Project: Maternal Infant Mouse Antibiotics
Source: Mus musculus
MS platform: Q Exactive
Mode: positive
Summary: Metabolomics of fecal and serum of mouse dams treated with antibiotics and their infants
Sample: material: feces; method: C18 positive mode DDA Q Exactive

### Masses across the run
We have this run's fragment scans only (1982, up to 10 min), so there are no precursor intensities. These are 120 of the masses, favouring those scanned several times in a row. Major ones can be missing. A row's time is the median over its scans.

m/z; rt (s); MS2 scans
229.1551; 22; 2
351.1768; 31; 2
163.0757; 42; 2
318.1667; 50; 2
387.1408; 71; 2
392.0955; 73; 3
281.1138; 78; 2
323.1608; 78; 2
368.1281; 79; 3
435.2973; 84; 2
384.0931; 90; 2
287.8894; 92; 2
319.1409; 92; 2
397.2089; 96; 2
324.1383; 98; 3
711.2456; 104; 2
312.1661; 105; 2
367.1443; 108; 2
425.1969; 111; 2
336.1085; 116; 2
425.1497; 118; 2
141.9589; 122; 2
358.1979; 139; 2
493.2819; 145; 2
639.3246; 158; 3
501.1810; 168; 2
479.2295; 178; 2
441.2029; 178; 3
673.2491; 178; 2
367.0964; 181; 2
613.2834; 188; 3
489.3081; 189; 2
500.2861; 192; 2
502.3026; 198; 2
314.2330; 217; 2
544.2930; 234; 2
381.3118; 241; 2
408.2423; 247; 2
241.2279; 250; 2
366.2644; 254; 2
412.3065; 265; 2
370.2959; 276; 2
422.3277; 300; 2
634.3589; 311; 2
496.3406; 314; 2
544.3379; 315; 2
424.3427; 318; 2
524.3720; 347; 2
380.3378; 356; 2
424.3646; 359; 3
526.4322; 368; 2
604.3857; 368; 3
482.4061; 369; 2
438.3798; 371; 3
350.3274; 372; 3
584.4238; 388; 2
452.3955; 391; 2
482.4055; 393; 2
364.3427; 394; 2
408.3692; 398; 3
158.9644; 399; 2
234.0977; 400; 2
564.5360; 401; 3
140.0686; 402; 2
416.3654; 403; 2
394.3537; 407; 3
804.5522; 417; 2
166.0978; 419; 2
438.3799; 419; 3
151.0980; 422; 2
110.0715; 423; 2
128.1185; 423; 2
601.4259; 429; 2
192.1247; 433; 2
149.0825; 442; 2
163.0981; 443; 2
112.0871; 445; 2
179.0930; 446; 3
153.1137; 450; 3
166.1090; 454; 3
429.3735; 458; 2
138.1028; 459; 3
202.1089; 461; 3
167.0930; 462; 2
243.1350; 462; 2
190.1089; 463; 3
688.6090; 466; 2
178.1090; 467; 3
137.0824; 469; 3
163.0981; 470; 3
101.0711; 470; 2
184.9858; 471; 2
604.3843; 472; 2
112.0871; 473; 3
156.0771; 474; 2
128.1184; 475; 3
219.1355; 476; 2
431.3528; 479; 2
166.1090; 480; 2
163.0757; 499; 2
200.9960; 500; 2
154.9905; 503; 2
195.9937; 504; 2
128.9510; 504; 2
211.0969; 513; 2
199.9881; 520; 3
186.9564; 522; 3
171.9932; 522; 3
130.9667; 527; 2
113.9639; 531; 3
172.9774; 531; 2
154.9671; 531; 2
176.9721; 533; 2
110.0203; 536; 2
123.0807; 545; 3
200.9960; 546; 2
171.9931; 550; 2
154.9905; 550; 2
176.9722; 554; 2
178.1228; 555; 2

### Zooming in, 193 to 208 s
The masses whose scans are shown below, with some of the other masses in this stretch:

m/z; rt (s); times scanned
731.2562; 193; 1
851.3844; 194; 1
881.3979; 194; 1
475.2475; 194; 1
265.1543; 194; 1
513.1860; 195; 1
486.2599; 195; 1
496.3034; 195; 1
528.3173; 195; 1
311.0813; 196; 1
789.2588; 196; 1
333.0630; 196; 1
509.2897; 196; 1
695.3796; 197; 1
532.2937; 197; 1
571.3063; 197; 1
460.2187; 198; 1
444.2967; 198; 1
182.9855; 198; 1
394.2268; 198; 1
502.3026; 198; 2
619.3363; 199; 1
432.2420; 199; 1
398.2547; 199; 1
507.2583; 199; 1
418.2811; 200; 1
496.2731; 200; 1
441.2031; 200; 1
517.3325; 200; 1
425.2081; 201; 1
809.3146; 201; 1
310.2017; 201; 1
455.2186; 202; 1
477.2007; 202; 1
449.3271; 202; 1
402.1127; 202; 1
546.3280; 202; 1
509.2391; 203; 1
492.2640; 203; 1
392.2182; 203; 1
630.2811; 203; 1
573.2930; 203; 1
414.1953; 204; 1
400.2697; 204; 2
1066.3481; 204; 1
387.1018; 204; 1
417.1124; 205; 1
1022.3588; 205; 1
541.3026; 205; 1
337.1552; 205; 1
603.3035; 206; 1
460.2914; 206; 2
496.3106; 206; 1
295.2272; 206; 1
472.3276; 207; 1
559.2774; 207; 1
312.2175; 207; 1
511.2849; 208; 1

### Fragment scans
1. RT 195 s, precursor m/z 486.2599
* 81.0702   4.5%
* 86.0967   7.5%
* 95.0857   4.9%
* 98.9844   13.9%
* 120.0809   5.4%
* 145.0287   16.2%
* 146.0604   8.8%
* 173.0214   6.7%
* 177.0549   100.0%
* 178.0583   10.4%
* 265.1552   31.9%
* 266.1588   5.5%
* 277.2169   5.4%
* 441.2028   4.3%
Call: Low-mass fragments fit 120.0809 C8H10N+, 86.0967 C5H12N+.

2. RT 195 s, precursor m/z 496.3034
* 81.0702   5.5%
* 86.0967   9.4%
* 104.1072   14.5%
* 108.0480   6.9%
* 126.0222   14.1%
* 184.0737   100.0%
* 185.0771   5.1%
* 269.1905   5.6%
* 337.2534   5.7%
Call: C23H47NO8P+; most likely C23H46NO8P as [M+H]+. No structure assigned.
Annotated peaks:
  269.1905 C19H25O+
  184.0737 C5H15NO4P+
  104.1072 C5H14NO+
  86.0967 C5H12N+
  81.0702 C6H9+

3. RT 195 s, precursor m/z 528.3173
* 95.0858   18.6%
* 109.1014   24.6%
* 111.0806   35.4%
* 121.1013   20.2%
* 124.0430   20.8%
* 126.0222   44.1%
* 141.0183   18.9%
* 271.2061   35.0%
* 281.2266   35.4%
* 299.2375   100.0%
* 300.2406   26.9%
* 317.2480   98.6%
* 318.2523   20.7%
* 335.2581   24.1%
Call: Ion formula probably C27H46NO9+. This spectrum alone may not be enough to confirm it.
Annotated peaks:
  335.2581 C21H35O3+
  317.2480 C21H33O2+
  299.2375 C21H31O+
  281.2266 C21H29+
  271.2061 C19H27O+
  141.0183 C6H5O4+
  121.1013 C9H13+
  111.0806 C7H11O+
  109.1014 C8H13+
  95.0858 C7H11+
Candidates for C27H42O9 [M+NH4]+, with the chance of each:
  17alpha-hydroxypregnanolone glucuronide, CC(=O)C1(O)CCC2C3CCC4CC(OC5OC(C(=O)O)C(O)C(O)C5O)CCC4(C)C3CCC21C 10%
  other 90%

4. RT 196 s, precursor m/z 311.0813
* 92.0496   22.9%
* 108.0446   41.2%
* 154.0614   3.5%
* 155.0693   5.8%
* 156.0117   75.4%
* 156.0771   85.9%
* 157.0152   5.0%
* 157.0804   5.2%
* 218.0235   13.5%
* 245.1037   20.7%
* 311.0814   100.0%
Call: Putatively Sulfadimethoxine (C12H14N4O4S, [M+H]+): COc1cc(NS(=O)(=O)c2ccc(N)cc2)nc(OC)n1 The isomer Sulfadoxine (COc1ncnc(NS(=O)(=O)c2ccc(N)cc2)c1OC) fits about as well.
Annotated peaks:
  311.0814 C12H15N4O4S+ (precursor)
  245.1037 C12H13N4O2+
  218.0235 C6H8N3O4S+
  156.0771 C6H10N3O2+
  156.0117 C6H6NO2S+
  154.0614 C6H8N3O2+
  108.0446 C6H6NO+
  92.0496 C6H6N+

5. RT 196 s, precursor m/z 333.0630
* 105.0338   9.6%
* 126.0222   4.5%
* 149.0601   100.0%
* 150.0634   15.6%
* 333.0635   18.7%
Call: Elutes with scan 4, and together they fit one molecule, C12H14N4O4S, as [M+H]+ there and [M+Na]+ here. [M+Na]+ of C12H14N4O4S, probably Sulfadimethoxine, COc1cc(NS(=O)(=O)c2ccc(N)cc2)nc(OC)n1. Another ion of the same compound would help confirm this.
Annotated peaks:
  333.0635 C12H14N4NaO4S+ (precursor)
  149.0601 C9H9O2+
  126.0222 C2H8NO3S+
  105.0338 C7H5O+

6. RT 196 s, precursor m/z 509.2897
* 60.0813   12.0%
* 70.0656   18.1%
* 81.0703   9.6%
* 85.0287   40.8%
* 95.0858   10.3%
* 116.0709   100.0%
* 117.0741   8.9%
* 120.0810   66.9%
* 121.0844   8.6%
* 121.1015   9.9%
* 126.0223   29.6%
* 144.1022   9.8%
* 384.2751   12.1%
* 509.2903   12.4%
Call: C23H45N2O8S+; most likely C23H44N2O8S as [M+H]+. No structure assigned.
Annotated peaks:
  509.2903 C23H45N2O8S+ (precursor)
  384.2751 C21H38NO5+
  144.1022 C7H14NO2+
  126.0223 C2H8NO3S+
  121.1015 C9H13+
  120.0810 C8H10N+
  116.0709 C5H10NO2+
  95.0858 C7H11+
  85.0287 C4H5O2+
  81.0703 C6H9+
  70.0656 C4H8N+
  60.0813 C3H10N+
Candidates for C23H44N2O8S [M+H]+, with the chance of each:
  C[N+](C)(C)CC(CC(=O)[O-])OC(=O)CCCCCCCCCCCCC(=O)NCCS(=O)(=O)O (in silico) 19%
  other 81%

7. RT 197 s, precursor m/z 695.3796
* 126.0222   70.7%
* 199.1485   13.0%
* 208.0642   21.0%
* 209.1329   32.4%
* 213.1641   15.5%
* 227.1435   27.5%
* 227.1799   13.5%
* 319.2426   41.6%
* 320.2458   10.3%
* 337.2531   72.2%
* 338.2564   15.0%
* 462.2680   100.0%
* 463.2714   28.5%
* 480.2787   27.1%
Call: The ion is C32H59N2O12S+.
Annotated peaks:
  227.1799 C17H23+
  227.1435 C16H19O+
  213.1641 C16H21+
  208.0642 C7H14NO4S+
  199.1485 C15H19+
  126.0222 C2H8NO3S+

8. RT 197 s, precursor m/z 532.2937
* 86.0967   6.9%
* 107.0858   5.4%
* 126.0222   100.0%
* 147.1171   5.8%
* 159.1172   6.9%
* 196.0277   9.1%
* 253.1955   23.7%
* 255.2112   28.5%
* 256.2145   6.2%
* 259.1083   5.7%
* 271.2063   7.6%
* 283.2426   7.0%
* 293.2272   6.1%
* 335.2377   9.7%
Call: C26H46NO8S+; most likely C26H45NO8S as [M+H]+. No structure assigned.
Annotated peaks:
  335.2377 C24H31O+
  283.2426 C21H31+
  271.2063 C19H27O+
  255.2112 C19H27+
  253.1955 C19H25+
  196.0277 C5H10NO5S+
  159.1172 C12H15+
  147.1171 C11H15+
  126.0222 C2H8NO3S+
  107.0858 C8H11+
  86.0967 C5H12N+

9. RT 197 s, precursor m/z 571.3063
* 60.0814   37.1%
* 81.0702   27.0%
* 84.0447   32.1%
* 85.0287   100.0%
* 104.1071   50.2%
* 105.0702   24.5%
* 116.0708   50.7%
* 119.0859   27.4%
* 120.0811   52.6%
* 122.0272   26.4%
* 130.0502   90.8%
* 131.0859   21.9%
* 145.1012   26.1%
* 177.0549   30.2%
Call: Low-mass fragments fit 145.1012 C11H13+, 131.0859 C10H11+, 130.0502 C5H8NO3+, 120.0811 C8H10N+, 119.0859 C9H11+, 116.0708 C5H10NO2+, 105.0702 C8H9+, 104.1071 C5H14NO+, 85.0287 C4H5O2+, 84.0447 C4H6NO+, 81.0702 C6H9+, 60.0814 C3H10N+. Candidate ion formulas, none certain: C28H47N2O8S+, score 0.20.

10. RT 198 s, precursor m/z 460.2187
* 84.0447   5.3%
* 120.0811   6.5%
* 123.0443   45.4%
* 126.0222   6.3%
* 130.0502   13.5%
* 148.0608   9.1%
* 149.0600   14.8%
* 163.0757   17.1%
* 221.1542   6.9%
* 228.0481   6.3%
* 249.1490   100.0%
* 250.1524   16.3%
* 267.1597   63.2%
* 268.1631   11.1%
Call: C21H34NO10+; most likely C21H30O10 as [M+NH4]+. No structure assigned.
Annotated peaks:
  267.1597 C15H23O4+
  249.1490 C15H21O3+
  221.1542 C14H21O2+
  163.0757 C10H11O2+
  149.0600 C9H9O2+
  123.0443 C7H7O2+

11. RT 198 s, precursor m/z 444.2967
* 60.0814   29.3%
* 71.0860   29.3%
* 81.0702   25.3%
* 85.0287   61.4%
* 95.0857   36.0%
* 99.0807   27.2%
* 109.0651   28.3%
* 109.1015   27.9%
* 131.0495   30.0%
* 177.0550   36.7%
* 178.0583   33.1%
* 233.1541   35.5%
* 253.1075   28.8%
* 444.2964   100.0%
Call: Ion formula probably C23H42NO7+. This spectrum alone may not be enough to confirm it.
Annotated peaks:
  444.2964 C23H42NO7+ (precursor)
  233.1541 C15H21O2+
  177.0550 C10H9O3+
  131.0495 C9H7O+
  109.1015 C8H13+
  109.0651 C7H9O+
  99.0807 C6H11O+
  95.0857 C7H11+
  85.0287 C4H5O2+
  81.0702 C6H9+
  71.0860 C5H11+

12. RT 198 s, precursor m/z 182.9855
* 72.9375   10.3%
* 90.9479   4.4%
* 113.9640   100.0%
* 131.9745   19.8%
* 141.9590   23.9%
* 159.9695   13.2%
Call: Reads as inorganic or metal-containing ion.

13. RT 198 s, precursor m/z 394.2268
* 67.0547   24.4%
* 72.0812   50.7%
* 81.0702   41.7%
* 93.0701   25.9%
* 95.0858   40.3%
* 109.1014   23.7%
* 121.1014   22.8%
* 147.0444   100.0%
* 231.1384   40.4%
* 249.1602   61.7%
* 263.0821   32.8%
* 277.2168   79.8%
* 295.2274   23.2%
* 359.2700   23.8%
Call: Low-mass fragments fit 121.1014 C9H13+, 109.1014 C8H13+, 95.0858 C7H11+, 93.0701 C7H9+, 81.0702 C6H9+, 72.0812 C4H10N+, 67.0547 C5H7+.

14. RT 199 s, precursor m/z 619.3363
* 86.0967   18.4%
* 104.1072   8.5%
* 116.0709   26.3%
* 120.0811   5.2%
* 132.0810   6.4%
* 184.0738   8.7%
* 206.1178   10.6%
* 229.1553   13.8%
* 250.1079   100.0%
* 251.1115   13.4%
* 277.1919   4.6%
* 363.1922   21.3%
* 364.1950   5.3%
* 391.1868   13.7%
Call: Low-mass fragments fit 132.0810 C9H10N+, 120.0811 C8H10N+, 116.0709 C5H10NO2+, 104.1072 C5H14NO+, 86.0967 C5H12N+.

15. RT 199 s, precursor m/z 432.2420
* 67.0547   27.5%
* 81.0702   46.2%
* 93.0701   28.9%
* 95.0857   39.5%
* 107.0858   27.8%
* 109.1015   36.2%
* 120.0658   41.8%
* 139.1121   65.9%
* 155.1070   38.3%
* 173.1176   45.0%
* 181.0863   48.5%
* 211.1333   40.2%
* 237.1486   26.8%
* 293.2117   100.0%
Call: C21H38NO6S+; most likely C21H37NO6S as [M+H]+. No structure assigned.
Annotated peaks:
  293.2117 C18H29O3+
  237.1486 C14H21O3+
  211.1333 C12H19O3+
  181.0863 C10H13O3+
  173.1176 C9H17O3+
  155.1070 C9H15O2+
  139.1121 C9H15O+
  120.0658 C4H10NO3+
  109.1015 C8H13+
  107.0858 C8H11+
  95.0857 C7H11+
  93.0701 C7H9+
  81.0702 C6H9+
  67.0547 C5H7+

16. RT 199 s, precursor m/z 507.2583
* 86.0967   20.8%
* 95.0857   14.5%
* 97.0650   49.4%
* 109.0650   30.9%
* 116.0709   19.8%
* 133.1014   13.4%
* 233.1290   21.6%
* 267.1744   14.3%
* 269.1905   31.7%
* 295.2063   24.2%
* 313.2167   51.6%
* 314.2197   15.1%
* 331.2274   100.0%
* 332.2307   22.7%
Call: Low-mass fragments fit 133.1014 C10H13+, 116.0709 C5H10NO2+, 109.0650 C7H9O+, 97.0650 C6H9O+, 95.0857 C7H11+, 86.0967 C5H12N+.

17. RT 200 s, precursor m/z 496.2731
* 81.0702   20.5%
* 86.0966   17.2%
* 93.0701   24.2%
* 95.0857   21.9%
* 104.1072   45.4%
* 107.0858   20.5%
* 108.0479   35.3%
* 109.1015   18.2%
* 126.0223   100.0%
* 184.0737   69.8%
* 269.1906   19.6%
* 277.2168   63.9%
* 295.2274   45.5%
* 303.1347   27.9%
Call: Low-mass fragments fit 109.1015 C8H13+, 107.0858 C8H11+, 104.1072 C5H14NO+, 95.0857 C7H11+, 93.0701 C7H9+, 86.0966 C5H12N+, 81.0702 C6H9+. Candidate ion formulas, none certain: C26H42NO6S+, score 0.35.

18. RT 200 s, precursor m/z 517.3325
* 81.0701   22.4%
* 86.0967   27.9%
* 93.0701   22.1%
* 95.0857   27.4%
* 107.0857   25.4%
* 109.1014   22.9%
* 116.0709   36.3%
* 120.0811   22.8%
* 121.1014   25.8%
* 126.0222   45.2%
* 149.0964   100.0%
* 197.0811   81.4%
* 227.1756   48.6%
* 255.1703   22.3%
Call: Ion formula probably C26H49N2O6S+.
Annotated peaks:
  255.1703 C13H23N2O3+
  227.1756 C12H23N2O2+
  197.0811 C10H13O4+
  149.0964 C10H13O+
  126.0222 C2H8NO3S+
  121.1014 C9H13+
  120.0811 C8H10N+
  116.0709 C5H10NO2+
  109.1014 C8H13+
  107.0857 C8H11+
  95.0857 C7H11+
  93.0701 C7H9+
  86.0967 C5H12N+
  81.0701 C6H9+

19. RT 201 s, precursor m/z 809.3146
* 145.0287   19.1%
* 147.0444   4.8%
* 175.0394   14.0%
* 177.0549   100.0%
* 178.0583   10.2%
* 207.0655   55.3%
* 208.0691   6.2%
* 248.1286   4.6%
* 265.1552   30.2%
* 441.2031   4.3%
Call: Ion formula probably C41H49N2O15+.
Annotated peaks:
  441.2031 C24H29N2O6+
  265.1552 C14H21N2O3+
  248.1286 C14H18NO3+
  207.0655 C11H11O4+
  177.0549 C10H9O3+
  175.0394 C10H7O3+
  147.0444 C9H7O2+
  145.0287 C9H5O2+

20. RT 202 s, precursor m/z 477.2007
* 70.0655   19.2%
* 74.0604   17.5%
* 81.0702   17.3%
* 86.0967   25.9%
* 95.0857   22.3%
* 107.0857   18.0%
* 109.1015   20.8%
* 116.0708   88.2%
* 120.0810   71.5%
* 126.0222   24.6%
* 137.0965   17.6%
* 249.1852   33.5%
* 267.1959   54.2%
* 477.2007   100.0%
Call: C25H30N2NaO6+; most likely C25H30N2O6 as [M+Na]+. No structure assigned. Likely class: Cinnamic acids and derivatives. Another ion of the same compound would help confirm this.
Annotated peaks:
  477.2007 C25H30N2NaO6+ (precursor)
  249.1852 C16H25O2+
  137.0965 C9H13O+
  120.0810 C8H10N+
  116.0708 C5H10NO2+
  109.1015 C8H13+
  107.0857 C8H11+
  95.0857 C7H11+
  86.0967 C5H12N+
  81.0702 C6H9+
  74.0604 C3H8NO+
  70.0655 C4H8N+

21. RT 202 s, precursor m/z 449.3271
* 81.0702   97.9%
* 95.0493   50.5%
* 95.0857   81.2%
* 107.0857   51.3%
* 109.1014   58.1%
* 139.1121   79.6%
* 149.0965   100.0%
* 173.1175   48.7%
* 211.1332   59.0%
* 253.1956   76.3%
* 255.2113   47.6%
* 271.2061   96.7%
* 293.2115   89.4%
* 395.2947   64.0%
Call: Ion formula probably C27H45O5+.
Annotated peaks:
  395.2947 C27H39O2+
  293.2115 C18H29O3+
  271.2061 C19H27O+
  255.2113 C19H27+
  211.1332 C12H19O3+
  173.1175 C9H17O3+
  149.0965 C10H13O+
  139.1121 C9H15O+
  109.1014 C8H13+
  107.0857 C8H11+
  95.0857 C7H11+
  95.0493 C6H7O+
  81.0702 C6H9+

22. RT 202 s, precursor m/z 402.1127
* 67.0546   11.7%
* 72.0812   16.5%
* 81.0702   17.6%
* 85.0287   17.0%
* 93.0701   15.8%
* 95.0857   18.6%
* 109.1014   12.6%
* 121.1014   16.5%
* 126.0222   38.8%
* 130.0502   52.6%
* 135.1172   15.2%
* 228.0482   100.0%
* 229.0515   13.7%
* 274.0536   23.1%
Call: Level 4: C19H19N3O5S | [M+H]+.
Annotated peaks:
  274.0536 C14H12NO3S+
  228.0482 C13H10NOS+
  135.1172 C10H15+
  130.0502 C5H8NO3+
  126.0222 C2H8NO3S+
  121.1014 C9H13+
  109.1014 C8H13+
  95.0857 C7H11+
  93.0701 C7H9+
  85.0287 C4H5O2+
  81.0702 C6H9+
  72.0812 C4H10N+
  67.0546 C5H7+

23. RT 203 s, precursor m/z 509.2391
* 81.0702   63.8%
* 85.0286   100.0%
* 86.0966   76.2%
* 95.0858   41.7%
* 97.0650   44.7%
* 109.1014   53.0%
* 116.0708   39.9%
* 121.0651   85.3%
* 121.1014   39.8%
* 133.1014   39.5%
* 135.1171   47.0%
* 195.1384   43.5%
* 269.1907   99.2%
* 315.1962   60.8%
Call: Low-mass fragments fit 135.1171 C10H15+, 133.1014 C10H13+, 121.1014 C9H13+, 121.0651 C8H9O+, 116.0708 C5H10NO2+, 109.1014 C8H13+, 97.0650 C6H9O+, 95.0858 C7H11+, 86.0966 C5H12N+, 85.0286 C4H5O2+, 81.0702 C6H9+.

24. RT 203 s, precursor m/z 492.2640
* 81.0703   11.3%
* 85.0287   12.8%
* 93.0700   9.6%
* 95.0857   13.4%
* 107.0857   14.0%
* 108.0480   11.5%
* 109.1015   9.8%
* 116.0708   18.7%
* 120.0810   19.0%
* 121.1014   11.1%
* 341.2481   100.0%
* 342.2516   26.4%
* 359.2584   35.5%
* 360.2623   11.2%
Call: C23H42NO8S+; most likely C23H38O8S as [M+NH4]+. No structure assigned.

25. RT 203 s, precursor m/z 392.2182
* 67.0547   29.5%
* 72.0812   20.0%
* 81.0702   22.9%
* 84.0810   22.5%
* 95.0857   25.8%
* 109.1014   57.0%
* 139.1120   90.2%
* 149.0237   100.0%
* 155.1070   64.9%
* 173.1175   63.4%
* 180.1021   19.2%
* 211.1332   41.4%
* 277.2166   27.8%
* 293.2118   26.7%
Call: Candidate ion formulas, none certain: C20H30N3O5+, score 0.56; C16H36NNaO6P+, score 0.10. Top candidate: [M+H]+ of C20H29N3O5. Under C20H30N3O5+: fragment formulas: 293.2118 C18H29O3+, 277.2166 C18H29O2+, 211.1332 C12H19O3+, 180.1021 C10H14NO2+, 173.1175 C9H17O3+, 155.1070 C9H15O2+, 149.0237 C8H5O3+, 139.1120 C9H15O+, 109.1014 C8H13+, 95.0857 C7H11+, 84.0810 C5H10N+, 81.0702 C6H9+, 72.0812 C4H10N+, 67.0547 C5H7+.

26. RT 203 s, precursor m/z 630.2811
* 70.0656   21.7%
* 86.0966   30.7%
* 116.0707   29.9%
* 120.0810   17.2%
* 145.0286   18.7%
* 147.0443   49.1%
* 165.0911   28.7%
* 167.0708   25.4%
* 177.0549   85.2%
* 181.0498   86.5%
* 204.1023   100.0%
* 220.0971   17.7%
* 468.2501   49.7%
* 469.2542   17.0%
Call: C35H40N3O8+; most likely C35H39N3O8 as [M+H]+. No structure assigned.
Annotated peaks:
  468.2501 C26H34N3O5+
  220.0971 C12H14NO3+
  204.1023 C12H14NO2+
  181.0498 C9H9O4+
  177.0549 C10H9O3+
  167.0708 C9H11O3+
  165.0911 C10H13O2+
  147.0443 C9H7O2+
  145.0286 C9H5O2+
  120.0810 C8H10N+
  116.0707 C5H10NO2+
  86.0966 C5H12N+
  70.0656 C4H8N+
Candidates for C35H39N3O8 [M+H]+, with the chance of each:
  COc1cc(C=CC(=O)NCCCCN(CCCNC(=O)C=Cc2ccc(O)cc2)C(=O)C=Cc2ccc(O)c(O)c2)ccc1O 14%
  COc1cc(C=CC(=O)N(CCCCN(CCCN)C(=O)C=Cc2ccc(O)cc2)C(=O)C=Cc2ccc(O)c(O)c2)ccc1O 7%
  other 79%

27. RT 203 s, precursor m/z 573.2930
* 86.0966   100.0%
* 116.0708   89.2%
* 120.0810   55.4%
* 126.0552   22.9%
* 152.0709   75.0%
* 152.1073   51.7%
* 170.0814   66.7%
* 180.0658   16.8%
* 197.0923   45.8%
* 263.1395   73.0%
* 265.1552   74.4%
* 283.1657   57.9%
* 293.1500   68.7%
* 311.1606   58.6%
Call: Low-mass fragments fit 170.0814 C8H12NO3+, 152.1073 C9H14NO+, 152.0709 C8H10NO2+, 126.0552 C6H8NO2+, 120.0810 C8H10N+, 116.0708 C5H10NO2+, 86.0966 C5H12N+. Candidate ion formulas, none certain: C29H41N4O8+, score 0.24.

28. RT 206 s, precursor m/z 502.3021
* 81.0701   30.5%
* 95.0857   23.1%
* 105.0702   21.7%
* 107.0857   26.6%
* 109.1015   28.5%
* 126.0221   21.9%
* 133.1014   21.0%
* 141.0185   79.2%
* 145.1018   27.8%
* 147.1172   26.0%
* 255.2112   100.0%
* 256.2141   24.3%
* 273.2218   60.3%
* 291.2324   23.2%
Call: Ion formula probably C25H44NO9+.
Annotated peaks:
  291.2324 C19H31O2+
  273.2218 C19H29O+
  255.2112 C19H27+
  147.1172 C11H15+
  145.1018 C11H13+
  141.0185 C6H5O4+
  133.1014 C10H13+
  109.1015 C8H13+
  107.0857 C8H11+
  105.0702 C8H9+
  95.0857 C7H11+
  81.0701 C6H9+

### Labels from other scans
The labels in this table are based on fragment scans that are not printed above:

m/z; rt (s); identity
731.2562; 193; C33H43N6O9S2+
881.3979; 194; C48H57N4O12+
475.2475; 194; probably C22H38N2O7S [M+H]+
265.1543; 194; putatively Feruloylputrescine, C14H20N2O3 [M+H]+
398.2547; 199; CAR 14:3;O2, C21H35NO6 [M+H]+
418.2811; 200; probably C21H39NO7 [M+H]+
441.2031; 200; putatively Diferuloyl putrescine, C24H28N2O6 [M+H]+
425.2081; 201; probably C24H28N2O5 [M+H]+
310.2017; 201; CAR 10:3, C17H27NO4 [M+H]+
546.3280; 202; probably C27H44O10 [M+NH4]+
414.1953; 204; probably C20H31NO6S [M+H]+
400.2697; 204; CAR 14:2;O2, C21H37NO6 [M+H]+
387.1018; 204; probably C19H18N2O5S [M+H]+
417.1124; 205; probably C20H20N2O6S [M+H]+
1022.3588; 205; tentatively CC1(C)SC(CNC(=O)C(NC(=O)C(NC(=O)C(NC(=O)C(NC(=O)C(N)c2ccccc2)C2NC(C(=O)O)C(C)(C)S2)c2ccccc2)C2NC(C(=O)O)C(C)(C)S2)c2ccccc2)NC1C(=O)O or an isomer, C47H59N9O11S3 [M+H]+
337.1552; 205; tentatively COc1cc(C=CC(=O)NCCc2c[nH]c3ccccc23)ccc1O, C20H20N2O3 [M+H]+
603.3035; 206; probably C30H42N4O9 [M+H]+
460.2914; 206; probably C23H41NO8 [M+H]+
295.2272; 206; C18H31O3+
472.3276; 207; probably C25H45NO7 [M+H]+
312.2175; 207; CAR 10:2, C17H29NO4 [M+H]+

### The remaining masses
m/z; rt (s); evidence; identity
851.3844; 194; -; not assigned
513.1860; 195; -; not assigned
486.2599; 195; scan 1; not assigned
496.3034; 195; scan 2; probably C23H46NO8P [M+H]+
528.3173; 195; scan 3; tentatively C27H46NO9+
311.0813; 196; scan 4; putatively Sulfadimethoxine or an isomer, C12H14N4O4S [M+H]+, often an added standard
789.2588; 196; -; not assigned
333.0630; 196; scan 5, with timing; probably [M+Na]+ of the molecule that gives 311.0813 (putatively Sulfadimethoxine or an isomer), often an added standard
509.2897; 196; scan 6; probably C23H44N2O8S [M+H]+
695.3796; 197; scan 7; C32H59N2O12S+
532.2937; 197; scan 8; probably C26H45NO8S [M+H]+
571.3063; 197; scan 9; not assigned
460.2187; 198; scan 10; probably C21H30O10 [M+NH4]+
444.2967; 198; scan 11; tentatively C23H42NO7+
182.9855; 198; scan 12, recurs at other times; probably an inorganic or metal-containing ion (perhaps background, or a peak's tail)
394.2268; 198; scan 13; not assigned
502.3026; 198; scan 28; tentatively C25H44NO9+
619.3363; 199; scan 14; not assigned
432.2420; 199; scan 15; probably C21H37NO6S [M+H]+
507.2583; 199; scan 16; not assigned
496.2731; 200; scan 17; not assigned
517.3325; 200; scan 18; tentatively C26H49N2O6S+
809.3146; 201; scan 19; tentatively C41H49N2O15+
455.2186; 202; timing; probably [M+H]+ of the molecule that gives 477.2007 (C25H30N2O6)
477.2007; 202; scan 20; probably C25H30N2O6 [M+Na]+
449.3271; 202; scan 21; tentatively C27H45O5+
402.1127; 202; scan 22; probably C19H19N3O5S [M+H]+
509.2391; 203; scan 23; not assigned
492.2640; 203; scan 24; probably C23H38O8S [M+NH4]+
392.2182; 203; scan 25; not assigned
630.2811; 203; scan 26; probably C35H39N3O8 [M+H]+
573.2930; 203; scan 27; not assigned
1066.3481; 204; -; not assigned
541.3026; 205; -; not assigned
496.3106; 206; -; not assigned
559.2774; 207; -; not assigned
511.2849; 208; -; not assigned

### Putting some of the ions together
- At 196 s, 2 masses probably come from one molecule, putatively Sulfadimethoxine or an isomer (C12H14N4O4S), often an added standard: 311.0813 [M+H]+ and 333.0630 [M+Na]+.
- At 202 s, 2 masses probably come from one molecule, C25H30N2O6: 477.2007 [M+Na]+ and 455.2186 [M+H]+.